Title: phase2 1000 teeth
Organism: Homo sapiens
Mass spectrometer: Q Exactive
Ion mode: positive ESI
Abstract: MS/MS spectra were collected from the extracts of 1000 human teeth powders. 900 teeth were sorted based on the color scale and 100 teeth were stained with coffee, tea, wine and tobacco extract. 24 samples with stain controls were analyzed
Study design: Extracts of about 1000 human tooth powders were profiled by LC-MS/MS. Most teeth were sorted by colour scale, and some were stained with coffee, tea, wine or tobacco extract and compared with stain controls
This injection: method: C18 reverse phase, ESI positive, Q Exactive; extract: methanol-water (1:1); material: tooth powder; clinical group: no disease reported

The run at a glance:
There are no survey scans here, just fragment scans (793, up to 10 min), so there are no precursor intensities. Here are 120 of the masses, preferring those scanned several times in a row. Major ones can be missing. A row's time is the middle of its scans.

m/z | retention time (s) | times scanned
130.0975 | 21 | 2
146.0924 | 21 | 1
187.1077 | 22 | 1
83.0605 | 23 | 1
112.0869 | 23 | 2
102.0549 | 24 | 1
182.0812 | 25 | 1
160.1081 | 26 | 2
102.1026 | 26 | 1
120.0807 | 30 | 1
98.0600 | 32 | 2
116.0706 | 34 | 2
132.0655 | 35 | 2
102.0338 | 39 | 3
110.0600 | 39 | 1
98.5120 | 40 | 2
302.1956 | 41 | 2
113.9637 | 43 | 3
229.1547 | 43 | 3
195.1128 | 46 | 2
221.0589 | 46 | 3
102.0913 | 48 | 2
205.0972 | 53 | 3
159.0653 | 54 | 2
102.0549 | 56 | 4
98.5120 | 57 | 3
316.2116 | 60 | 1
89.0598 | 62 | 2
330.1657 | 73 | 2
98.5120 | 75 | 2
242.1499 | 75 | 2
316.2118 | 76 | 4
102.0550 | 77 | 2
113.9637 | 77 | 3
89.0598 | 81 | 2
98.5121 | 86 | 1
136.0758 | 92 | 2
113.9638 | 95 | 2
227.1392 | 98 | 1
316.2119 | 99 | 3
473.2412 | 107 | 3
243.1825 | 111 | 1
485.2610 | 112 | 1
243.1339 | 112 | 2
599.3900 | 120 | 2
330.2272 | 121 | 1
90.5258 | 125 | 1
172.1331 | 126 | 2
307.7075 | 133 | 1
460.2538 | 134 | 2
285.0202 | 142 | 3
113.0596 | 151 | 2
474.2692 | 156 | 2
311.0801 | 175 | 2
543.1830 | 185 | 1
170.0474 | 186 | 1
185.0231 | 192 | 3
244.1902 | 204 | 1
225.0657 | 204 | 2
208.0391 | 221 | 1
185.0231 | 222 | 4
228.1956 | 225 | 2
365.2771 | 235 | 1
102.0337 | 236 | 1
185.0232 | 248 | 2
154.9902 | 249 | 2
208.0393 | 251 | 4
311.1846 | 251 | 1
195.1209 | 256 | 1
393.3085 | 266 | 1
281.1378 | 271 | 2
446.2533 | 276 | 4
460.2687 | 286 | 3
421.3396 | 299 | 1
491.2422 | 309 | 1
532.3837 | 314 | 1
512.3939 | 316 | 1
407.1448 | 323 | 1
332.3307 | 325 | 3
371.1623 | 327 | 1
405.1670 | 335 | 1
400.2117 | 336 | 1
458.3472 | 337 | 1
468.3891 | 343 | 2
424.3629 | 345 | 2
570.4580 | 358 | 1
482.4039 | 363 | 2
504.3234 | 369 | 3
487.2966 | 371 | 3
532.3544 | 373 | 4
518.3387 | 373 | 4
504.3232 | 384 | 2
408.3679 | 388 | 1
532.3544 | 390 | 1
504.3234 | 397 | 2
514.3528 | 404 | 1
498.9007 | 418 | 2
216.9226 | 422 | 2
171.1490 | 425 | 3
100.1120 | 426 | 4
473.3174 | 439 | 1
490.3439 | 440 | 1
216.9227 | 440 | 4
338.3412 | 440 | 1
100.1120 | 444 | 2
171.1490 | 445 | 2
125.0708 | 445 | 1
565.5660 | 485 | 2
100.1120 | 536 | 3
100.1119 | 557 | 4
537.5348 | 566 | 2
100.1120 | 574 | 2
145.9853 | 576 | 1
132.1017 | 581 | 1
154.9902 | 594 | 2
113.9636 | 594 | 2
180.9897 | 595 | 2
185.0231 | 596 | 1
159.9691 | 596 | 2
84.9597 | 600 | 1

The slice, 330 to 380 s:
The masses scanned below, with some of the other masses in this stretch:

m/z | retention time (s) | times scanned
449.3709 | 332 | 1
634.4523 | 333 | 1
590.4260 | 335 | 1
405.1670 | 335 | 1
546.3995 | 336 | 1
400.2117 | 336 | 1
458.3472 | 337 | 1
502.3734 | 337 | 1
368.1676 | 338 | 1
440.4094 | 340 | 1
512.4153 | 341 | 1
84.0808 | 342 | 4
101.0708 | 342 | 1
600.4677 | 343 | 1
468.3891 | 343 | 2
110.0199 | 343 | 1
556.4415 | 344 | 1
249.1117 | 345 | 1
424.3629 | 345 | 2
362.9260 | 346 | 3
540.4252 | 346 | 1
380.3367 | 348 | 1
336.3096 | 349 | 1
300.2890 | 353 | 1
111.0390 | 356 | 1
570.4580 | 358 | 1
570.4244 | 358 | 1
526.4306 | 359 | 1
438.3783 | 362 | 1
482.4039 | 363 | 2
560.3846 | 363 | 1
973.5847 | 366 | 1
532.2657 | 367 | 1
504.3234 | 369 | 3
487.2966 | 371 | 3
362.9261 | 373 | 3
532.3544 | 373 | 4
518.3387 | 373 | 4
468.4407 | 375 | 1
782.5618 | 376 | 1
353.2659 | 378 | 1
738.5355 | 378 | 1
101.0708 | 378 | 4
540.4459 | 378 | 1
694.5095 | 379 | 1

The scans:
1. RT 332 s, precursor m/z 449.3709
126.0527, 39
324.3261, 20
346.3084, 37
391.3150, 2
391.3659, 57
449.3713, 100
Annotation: Tentatively carboxymethyl-dimethyl-[3-(octadecanoylamino)propyl]azanium, CCCCCCCCCCCCCCCCCC(=O)NCCC[N+](C)(C)CC(=O)[O-] or a related isomer (C25H50N2O3, [M+Na]+). Confidence 0.58.
Fragment ions: 126.0527: C4H9NNaO2+; 324.3261: C21H42NO+; 449.3713: precursor

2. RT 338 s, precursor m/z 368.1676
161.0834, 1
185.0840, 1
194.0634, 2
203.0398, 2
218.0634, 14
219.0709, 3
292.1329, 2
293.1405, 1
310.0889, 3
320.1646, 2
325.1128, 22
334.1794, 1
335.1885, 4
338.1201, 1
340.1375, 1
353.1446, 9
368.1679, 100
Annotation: Likely formula C22H25NO2S ([M+H]+, ion C22H26NO2S+). Confidence 0.81.
Fragment ions: 194.0634: C10H12NOS+; 218.0634: C12H12NOS+; 219.0709: C12H13NOS+•; 292.1329: C19H18NO2+ (C3H8S lost); 310.0889: C18H16NO2S+ (C4H10 lost); 320.1646: C21H22NO2+ (CH4S lost); 325.1128: C19H19NO2S+•; 334.1794: C22H24NO2+ (H2S lost); 335.1885: C22H25NO2+•; 338.1201: C20H20NO2S+ (C2H6 lost); 340.1375: C20H22NO2S+ (C2H4 lost); 353.1446: C21H23NO2S+•; 368.1679: precursor

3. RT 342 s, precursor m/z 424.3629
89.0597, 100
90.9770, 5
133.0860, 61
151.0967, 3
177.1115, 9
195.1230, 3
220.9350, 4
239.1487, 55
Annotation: Likely Laureth-5, CCCCCCCCCCCCOCCOCCOCCOCCOCCO or a close isomer (C22H46O6, [M+NH4]+). Confidence 0.78. Class: Organooxygen compounds.
Structure candidates for C22H46O6 [M+NH4]+, most likely first: Laureth-5, CCCCCCCCCCCCOCCOCCOCCOCCOCCO, p=0.49; CCCCCCCCCCC(C)OCCOCCOCCOCCOCCO, p=0.17; CCCCCCCCCC(CC)OCCOCCOCCOCCOCCO, p=0.09; CCCCCCCC(CCCC)OCCOCCOCCOCCOCCO, p=0.04; something else, p=0.21
Fragment ions: 239.1487: C10H23O6+

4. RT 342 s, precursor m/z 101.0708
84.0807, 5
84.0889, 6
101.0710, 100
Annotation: Tentative composition C4H9N2O+.

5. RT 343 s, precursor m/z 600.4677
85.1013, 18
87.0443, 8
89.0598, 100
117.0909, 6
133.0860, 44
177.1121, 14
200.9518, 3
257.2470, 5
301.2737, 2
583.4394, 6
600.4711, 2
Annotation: Tentatively CCCCCCCCCCOCC(C)OCC(C)OCCOCCOCCOCCOCCOCCOCCO or a related isomer (C30H62O10, [M+NH4]+). Confidence 0.50. Class: Organooxygen compounds.
Fragment ions: 85.1013: C6H13+; 87.0443: C4H7O2+; 89.0598: C4H9O2+; 117.0909: C6H13O2+; 133.0860: C6H13O3+; 177.1121: C8H17O4+; 257.2470: C16H33O2+; 583.4394: C30H63O10+ (NH3 lost); 600.4711: precursor

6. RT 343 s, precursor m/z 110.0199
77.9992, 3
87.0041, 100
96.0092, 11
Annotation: Likely inorganic or metal-containing ion. Confidence 0.92.

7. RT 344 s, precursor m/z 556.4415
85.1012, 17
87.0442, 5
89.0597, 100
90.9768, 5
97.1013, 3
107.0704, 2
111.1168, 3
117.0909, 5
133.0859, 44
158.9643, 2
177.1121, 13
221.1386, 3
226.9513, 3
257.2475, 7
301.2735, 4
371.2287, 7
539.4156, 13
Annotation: Tentatively Octaethylene glycol monododecyl ether, CCCCCCCCCCCCOCCOCCOCCOCCOCCOCCOCCOCCO or a related isomer (C28H58O9, [M+NH4]+). Confidence 0.58. Class: Organooxygen compounds.
Fragment ions: 85.1012: C6H13+; 87.0442: C4H7O2+; 89.0597: C4H9O2+; 117.0909: C6H13O2+; 133.0859: C6H13O3+; 177.1121: C8H17O4+; 257.2475: C16H33O2+; 371.2287: C16H35O9+; 539.4156: C28H59O9+ (NH3 lost)

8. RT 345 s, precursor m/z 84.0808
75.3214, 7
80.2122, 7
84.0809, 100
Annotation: Tentative composition C5H10N+. A better scan would help confirm this.

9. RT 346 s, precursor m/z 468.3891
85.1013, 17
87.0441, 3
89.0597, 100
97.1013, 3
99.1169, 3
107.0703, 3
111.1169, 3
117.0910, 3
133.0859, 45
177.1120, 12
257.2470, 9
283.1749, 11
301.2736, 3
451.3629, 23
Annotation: Likely formula C24H50O7 ([M+NH4]+, ion C24H54NO7+). Confidence 0.82. Class: Organooxygen compounds.
Structure candidates for C24H50O7 [M+NH4]+, most likely first: Hexaethylene glycol monododecyl ether, CCCCCCCCCCCCOCCOCCOCCOCCOCCOCCO, p=0.38; CCCCCCCCCCC(C)OCCOCCOCCOCCOCCOCCO (in silico), p=0.05; something else, p=0.57
Fragment ions: 85.1013: C6H13+; 257.2470: C16H33O2+; 283.1749: C12H27O7+; 451.3629: C24H51O7+ (NH3 lost)

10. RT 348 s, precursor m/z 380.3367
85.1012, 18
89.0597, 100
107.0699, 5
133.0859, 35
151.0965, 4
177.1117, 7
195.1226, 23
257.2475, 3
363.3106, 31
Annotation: Likely 3,6,9,12-Tetraoxatetracosan-1-ol, CCCCCCCCCCCCOCCOCCOCCOCCO or a close isomer (C20H42O5, [M+NH4]+). Confidence 0.83. Class: Organooxygen compounds.
Fragment ions: 85.1012: C6H13+; 107.0699: C4H11O3+; 195.1226: C8H19O5+; 363.3106: C20H43O5+ (NH3 lost)

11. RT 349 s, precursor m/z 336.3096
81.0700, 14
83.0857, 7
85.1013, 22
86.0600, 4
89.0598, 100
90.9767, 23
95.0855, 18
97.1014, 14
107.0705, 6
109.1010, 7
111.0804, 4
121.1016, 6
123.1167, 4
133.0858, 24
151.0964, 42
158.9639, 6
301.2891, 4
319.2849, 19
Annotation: Likely Triethylene Glycol Monododecyl Ether, CCCCCCCCCCCCOCCOCCOCCO or a close isomer (C18H38O4, [M+NH4]+). Confidence 0.71. Class: Organooxygen compounds.
Fragment ions: 81.0700: C6H9+; 83.0857: C6H11+; 85.1013: C6H13+; 95.0855: C7H11+; 97.1014: C7H13+; 107.0705: C4H11O3+; 109.1010: C8H13+; 121.1016: C9H13+; 151.0964: C6H15O4+; 319.2849: C18H39O4+ (NH3 lost)

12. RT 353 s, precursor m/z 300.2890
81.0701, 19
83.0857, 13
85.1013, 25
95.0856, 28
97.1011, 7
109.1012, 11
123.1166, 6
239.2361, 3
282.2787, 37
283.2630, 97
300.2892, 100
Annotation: Likely Palmitoylethanolamide, CCCCCCCCCCCCCCCC(=O)NCCO or a close isomer (C18H37NO2, [M+H]+). Confidence 0.76. Class: Organonitrogen compounds.
Fragment ions: 81.0701: C6H9+; 83.0857: C6H11+; 85.1013: C6H13+; 95.0856: C7H11+; 97.1011: C7H13+; 109.1012: C8H13+; 123.1166: C9H15+; 282.2787: C18H36NO+ (H2O lost); 283.2630: C18H35O2+ (NH3 lost); 300.2892: precursor

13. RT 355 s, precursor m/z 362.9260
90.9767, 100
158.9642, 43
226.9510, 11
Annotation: Likely salt cluster ion. Confidence 0.94.

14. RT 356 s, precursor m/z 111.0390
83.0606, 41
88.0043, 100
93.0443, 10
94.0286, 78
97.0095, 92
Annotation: No confident formula. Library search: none.

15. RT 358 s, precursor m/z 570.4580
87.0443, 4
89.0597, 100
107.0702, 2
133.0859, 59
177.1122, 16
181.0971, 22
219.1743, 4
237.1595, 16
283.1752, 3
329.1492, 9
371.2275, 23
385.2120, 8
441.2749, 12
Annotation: Likely formula C29H60O9 ([M+NH4]+, ion C29H64NO9+). Confidence 0.85. Class: Organooxygen compounds. A better scan would help confirm this.
Structure candidates for C29H60O9 [M+NH4]+, most likely first: CCCCCCCCCCCCCOCCOCCOCCOCCOCCOCCOCCOCCO, p=0.19; CCCCCCCCCCCCOCCOCCOCCOCCOCCOCCOCCOCCOC, p=0.03; CC(C)CCCCCCCCCCOCCOCCOCCOCCOCCOCCOCCOCCO, p=0.03; something else, p=0.75
Fragment ions: 89.0597: C4H9O2+; 133.0859: C6H13O3+; 177.1122: C8H17O4+; 371.2275: C16H35O9+

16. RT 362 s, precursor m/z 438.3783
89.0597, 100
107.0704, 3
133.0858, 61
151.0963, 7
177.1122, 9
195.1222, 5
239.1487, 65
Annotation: Likely formula C23H48O6 ([M+NH4]+, ion C23H52NO6+). Confidence 0.89. Class: Organooxygen compounds.
Structure candidates for C23H48O6 [M+NH4]+, most likely first: 2-[2-[2-[2-(2-tridecoxyethoxy)ethoxy]ethoxy]ethoxy]ethanol, CCCCCCCCCCCCCOCCOCCOCCOCCOCCO, p=0.20; CCCCCCCCCCCC(C)OCCOCCOCCOCCOCCO (in silico), p=0.11; something else, p=0.69
Fragment ions: 151.0963: C6H15O4+; 195.1222: C8H19O5+; 239.1487: C10H23O6+

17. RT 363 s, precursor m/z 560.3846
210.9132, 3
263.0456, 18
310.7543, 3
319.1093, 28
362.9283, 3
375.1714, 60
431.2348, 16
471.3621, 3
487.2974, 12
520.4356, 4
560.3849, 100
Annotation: Tentative formulas, best first: C35H50N3O3+ 0.19. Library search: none.

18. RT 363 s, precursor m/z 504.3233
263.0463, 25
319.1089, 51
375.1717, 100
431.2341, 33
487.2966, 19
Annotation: [M+NH4]+ of C29H43O4P; best candidate, uncertain: CC(C)(C)c1cc2c(c(C(C)(C)C)c1)OP(=O)(O)Oc1c(cc(C(C)(C)C)cc1C(C)(C)C)C2. Confidence 0.63.
Structure candidates for C29H43O4P [M+NH4]+, most likely first: CC(C)(C)c1cc2c(c(C(C)(C)C)c1)OP(=O)(O)Oc1c(cc(C(C)(C)C)cc1C(C)(C)C)C2, p=0.63; something else, p=0.37
Fragment ions: 263.0463: C13H12O4P+; 319.1089: C17H20O4P+; 375.1717: C21H28O4P+; 431.2341: C25H36O4P+ (C4H11N lost); 487.2966: C29H44O4P+ (NH3 lost)

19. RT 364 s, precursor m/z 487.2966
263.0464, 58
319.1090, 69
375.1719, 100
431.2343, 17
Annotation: Elutes with scan 18, and the two masses fit one molecule, C29H43O4P, as [M+NH4]+ there and [M+H]+ here. [M+H]+ of C29H43O4P; best candidate, uncertain: CC(C)(C)c1cc2c(c(C(C)(C)C)c1)OP(=O)(O)Oc1c(cc(C(C)(C)C)cc1C(C)(C)C)C2. Confidence 0.54. Class: Organic phosphoric acids and derivatives.
Structure candidates for C29H43O4P [M+H]+, most likely first: CC(C)(C)c1cc2c(c(C(C)(C)C)c1)OP(=O)(O)Oc1c(cc(C(C)(C)C)cc1C(C)(C)C)C2, p=0.54; CC(C)(C)c1ccc2c(C(C)(C)C)c1Cc1c(C(C)(C)C)ccc(c1C(C)(C)C)OP(=O)(O)O2, p=0.04; COP1(=O)Oc2c(cc(C(C)(C)C)cc2C(C)(C)C)-c2cc(C(C)(C)C)cc(C(C)(C)C)c2O1, p=0.04; CC(C)(C)c1cc2c(c(C(C)(C)C)c1)Cc1c(cc(C(C)(C)C)cc1C(C)(C)C)OP(=O)(O)O2, p=0.04; something else, p=0.34
Fragment ions: 263.0464: C13H12O4P+; 319.1090: C17H20O4P+; 375.1719: C21H28O4P+; 431.2343: C25H36O4P+ (C4H8 lost)

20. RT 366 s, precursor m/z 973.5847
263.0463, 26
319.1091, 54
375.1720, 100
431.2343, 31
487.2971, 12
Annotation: Elutes with scan 18, and the two masses fit one molecule, C29H43O4P, as [M+NH4]+ there and [2M+H]+ here. That would make the ion C58H87O8P2+.
Fragment ions: 263.0463: C13H12O4P+; 319.1091: C17H20O4P+; 375.1720: C21H28O4P+

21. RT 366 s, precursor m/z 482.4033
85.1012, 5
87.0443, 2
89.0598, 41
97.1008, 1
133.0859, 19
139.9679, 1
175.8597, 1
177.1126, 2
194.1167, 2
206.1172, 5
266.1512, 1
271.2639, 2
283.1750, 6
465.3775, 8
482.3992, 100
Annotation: Mass differences fit NH3 to 465.3775. Fragments with one fitting formula: 89.0598 C4H9O2+, 85.1012 C6H13+. Possible markers: 89.0598 (polyethylene glycol unit). No confident formula. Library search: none.

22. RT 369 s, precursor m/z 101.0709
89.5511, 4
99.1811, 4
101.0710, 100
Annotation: Ion formula C4H9N2O+; adduct and structure open. A better scan would help confirm this.

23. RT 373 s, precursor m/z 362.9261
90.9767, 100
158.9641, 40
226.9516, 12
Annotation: Likely salt cluster ion. Confidence 0.94.

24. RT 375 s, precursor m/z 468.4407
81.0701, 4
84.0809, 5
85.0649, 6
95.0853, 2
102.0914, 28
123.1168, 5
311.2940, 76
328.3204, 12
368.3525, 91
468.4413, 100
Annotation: Likely CCCCCCCCCCCCCCCCCC(=O)OCCN1C(C)(C)CC(O)CC1(C)C or a close isomer (C29H57NO3, [M+H]+). Confidence 0.71. Class: Fatty Acyls.
Fragment ions: 81.0701: C6H9+; 84.0809: C5H10N+; 85.0649: C5H9O+; 102.0914: C5H12NO+; 123.1168: C9H15+; 311.2940: C20H39O2+; 328.3204: C20H42NO2+; 368.3525: C23H46NO2+; 468.4413: precursor

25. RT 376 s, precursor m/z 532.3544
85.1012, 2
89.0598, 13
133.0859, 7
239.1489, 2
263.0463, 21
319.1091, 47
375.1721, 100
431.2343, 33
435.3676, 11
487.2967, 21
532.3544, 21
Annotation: Tentative composition C24H54NO9S+. A better scan would help confirm this.

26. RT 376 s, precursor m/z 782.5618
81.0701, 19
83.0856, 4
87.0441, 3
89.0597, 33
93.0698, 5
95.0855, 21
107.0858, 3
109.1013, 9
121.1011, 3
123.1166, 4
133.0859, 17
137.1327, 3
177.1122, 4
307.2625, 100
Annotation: Likely formula C40H76O13 ([M+NH4]+, ion C40H80NO13+). Confidence 0.80.
Structure candidates for C40H76O13 [M+NH4]+, most likely first: CCCCCC=CCC=CCCCCCCCC(=O)OCCOCCOCCOCCOCCOCCOCCOCCOCCOCCOCCO (in silico), p=0.20; something else, p=0.80
Fragment ions: 81.0701: C6H9+; 83.0856: C6H11+; 89.0597: C4H9O2+; 93.0698: C7H9+; 95.0855: C7H11+; 109.1013: C8H13+; 123.1166: C9H15+; 133.0859: C6H13O3+; 177.1122: C8H17O4+; 307.2625: C20H35O2+

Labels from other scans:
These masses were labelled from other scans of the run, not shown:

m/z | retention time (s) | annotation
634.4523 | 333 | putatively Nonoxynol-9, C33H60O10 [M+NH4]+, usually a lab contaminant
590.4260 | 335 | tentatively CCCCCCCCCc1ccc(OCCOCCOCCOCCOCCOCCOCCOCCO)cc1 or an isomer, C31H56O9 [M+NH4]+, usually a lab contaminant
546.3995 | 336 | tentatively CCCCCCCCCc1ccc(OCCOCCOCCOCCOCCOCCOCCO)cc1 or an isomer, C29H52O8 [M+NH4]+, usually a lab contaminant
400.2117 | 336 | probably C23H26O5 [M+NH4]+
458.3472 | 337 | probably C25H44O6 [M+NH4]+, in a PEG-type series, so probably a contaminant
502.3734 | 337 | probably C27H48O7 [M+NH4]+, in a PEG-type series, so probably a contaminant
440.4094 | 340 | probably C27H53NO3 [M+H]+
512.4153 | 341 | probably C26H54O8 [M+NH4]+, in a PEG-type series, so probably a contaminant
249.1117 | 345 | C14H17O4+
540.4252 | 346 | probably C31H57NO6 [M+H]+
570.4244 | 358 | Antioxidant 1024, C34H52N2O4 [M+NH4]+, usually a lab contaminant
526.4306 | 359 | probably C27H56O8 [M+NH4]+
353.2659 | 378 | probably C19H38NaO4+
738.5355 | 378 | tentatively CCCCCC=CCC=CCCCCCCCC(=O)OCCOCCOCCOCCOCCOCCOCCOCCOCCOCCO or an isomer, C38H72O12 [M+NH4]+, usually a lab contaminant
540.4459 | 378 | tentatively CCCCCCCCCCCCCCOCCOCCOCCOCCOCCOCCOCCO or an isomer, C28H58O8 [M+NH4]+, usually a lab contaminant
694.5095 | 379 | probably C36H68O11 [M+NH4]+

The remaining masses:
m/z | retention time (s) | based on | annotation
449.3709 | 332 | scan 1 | tentatively carboxymethyl-dimethyl-[3-(octadecanoylamino)propyl]azanium or an isomer, C25H50N2O3 [M+Na]+, usually a lab contaminant
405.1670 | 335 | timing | probably [M+Na]+ of the molecule that gives 400.2117 (C23H26O5)
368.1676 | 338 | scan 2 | probably C22H25NO2S [M+H]+
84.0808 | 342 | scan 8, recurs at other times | tentatively C5H10N+ (perhaps background, or a peak's tail)
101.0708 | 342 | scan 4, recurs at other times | tentatively C4H9N2O+ (perhaps background, or a peak's tail)
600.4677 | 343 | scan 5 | tentatively CCCCCCCCCCOCC(C)OCC(C)OCCOCCOCCOCCOCCOCCOCCO or an isomer, C30H62O10 [M+NH4]+, usually a lab contaminant
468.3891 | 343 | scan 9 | probably C24H50O7 [M+NH4]+, in a PEG-type series, so probably a contaminant
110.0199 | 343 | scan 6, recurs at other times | probably an inorganic or metal-containing ion (perhaps background, or a peak's tail)
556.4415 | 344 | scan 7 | tentatively Octaethylene glycol monododecyl ether or an isomer, C28H58O9 [M+NH4]+, usually a lab contaminant
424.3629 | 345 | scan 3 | likely Laureth-5 or an isomer, C22H46O6 [M+NH4]+, usually a lab contaminant
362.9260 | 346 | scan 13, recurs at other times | probably a salt cluster ion (perhaps background, or a peak's tail)
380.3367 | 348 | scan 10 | likely 3,6,9,12-Tetraoxatetracosan-1-ol or an isomer, C20H42O5 [M+NH4]+, usually a lab contaminant
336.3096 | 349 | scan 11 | likely Triethylene Glycol Monododecyl Ether or an isomer, C18H38O4 [M+NH4]+, usually a lab contaminant
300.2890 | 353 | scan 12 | likely Palmitoylethanolamide or an isomer, C18H37NO2 [M+H]+
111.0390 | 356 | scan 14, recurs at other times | unknown (perhaps background, or a peak's tail)
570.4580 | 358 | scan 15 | probably C29H60O9 [M+NH4]+
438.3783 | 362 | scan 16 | probably C23H48O6 [M+NH4]+
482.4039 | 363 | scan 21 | unknown
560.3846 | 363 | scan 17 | unknown
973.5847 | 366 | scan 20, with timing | probably [2M+H]+ of the molecule that gives 487.2966 (C29H43O4P), usually a lab contaminant
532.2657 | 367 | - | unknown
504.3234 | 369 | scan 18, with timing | probably [M+NH4]+ of the molecule that gives 487.2966 (C29H43O4P), usually a lab contaminant
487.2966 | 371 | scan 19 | tentatively CC(C)(C)c1cc2c(c(C(C)(C)C)c1)OP(=O)(O)Oc1c(cc(C(C)(C)C)cc1C(C)(C)C)C2, C29H43O4P [M+H]+, usually a lab contaminant
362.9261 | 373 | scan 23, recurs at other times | probably a salt cluster ion (perhaps background, or a peak's tail)
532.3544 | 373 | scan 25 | tentatively C24H54NO9S+
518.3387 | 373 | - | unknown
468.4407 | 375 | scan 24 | likely CCCCCCCCCCCCCCCCCC(=O)OCCN1C(C)(C)CC(O)CC1(C)C or an isomer, C29H57NO3 [M+H]+, usually a lab contaminant
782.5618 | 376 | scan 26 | probably C40H76O13 [M+NH4]+
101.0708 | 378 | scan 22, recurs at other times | probably C4H9N2O+ (perhaps background, or a peak's tail)

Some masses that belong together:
- At 336 s, 2 masses probably come from one molecule, C23H26O5: 400.2117 [M+NH4]+ and 405.1670 [M+Na]+.
- At 371 s, 3 masses probably come from one molecule, tentatively CC(C)(C)c1cc2c(c(C(C)(C)C)c1)OP(=O)(O)Oc1c(cc(C(C)(C)C)cc1C(C)(C)C)C2 (C29H43O4P), usually a lab contaminant: 487.2966 [M+H]+, 504.3234 [M+NH4]+ and 973.5847 [2M+H]+.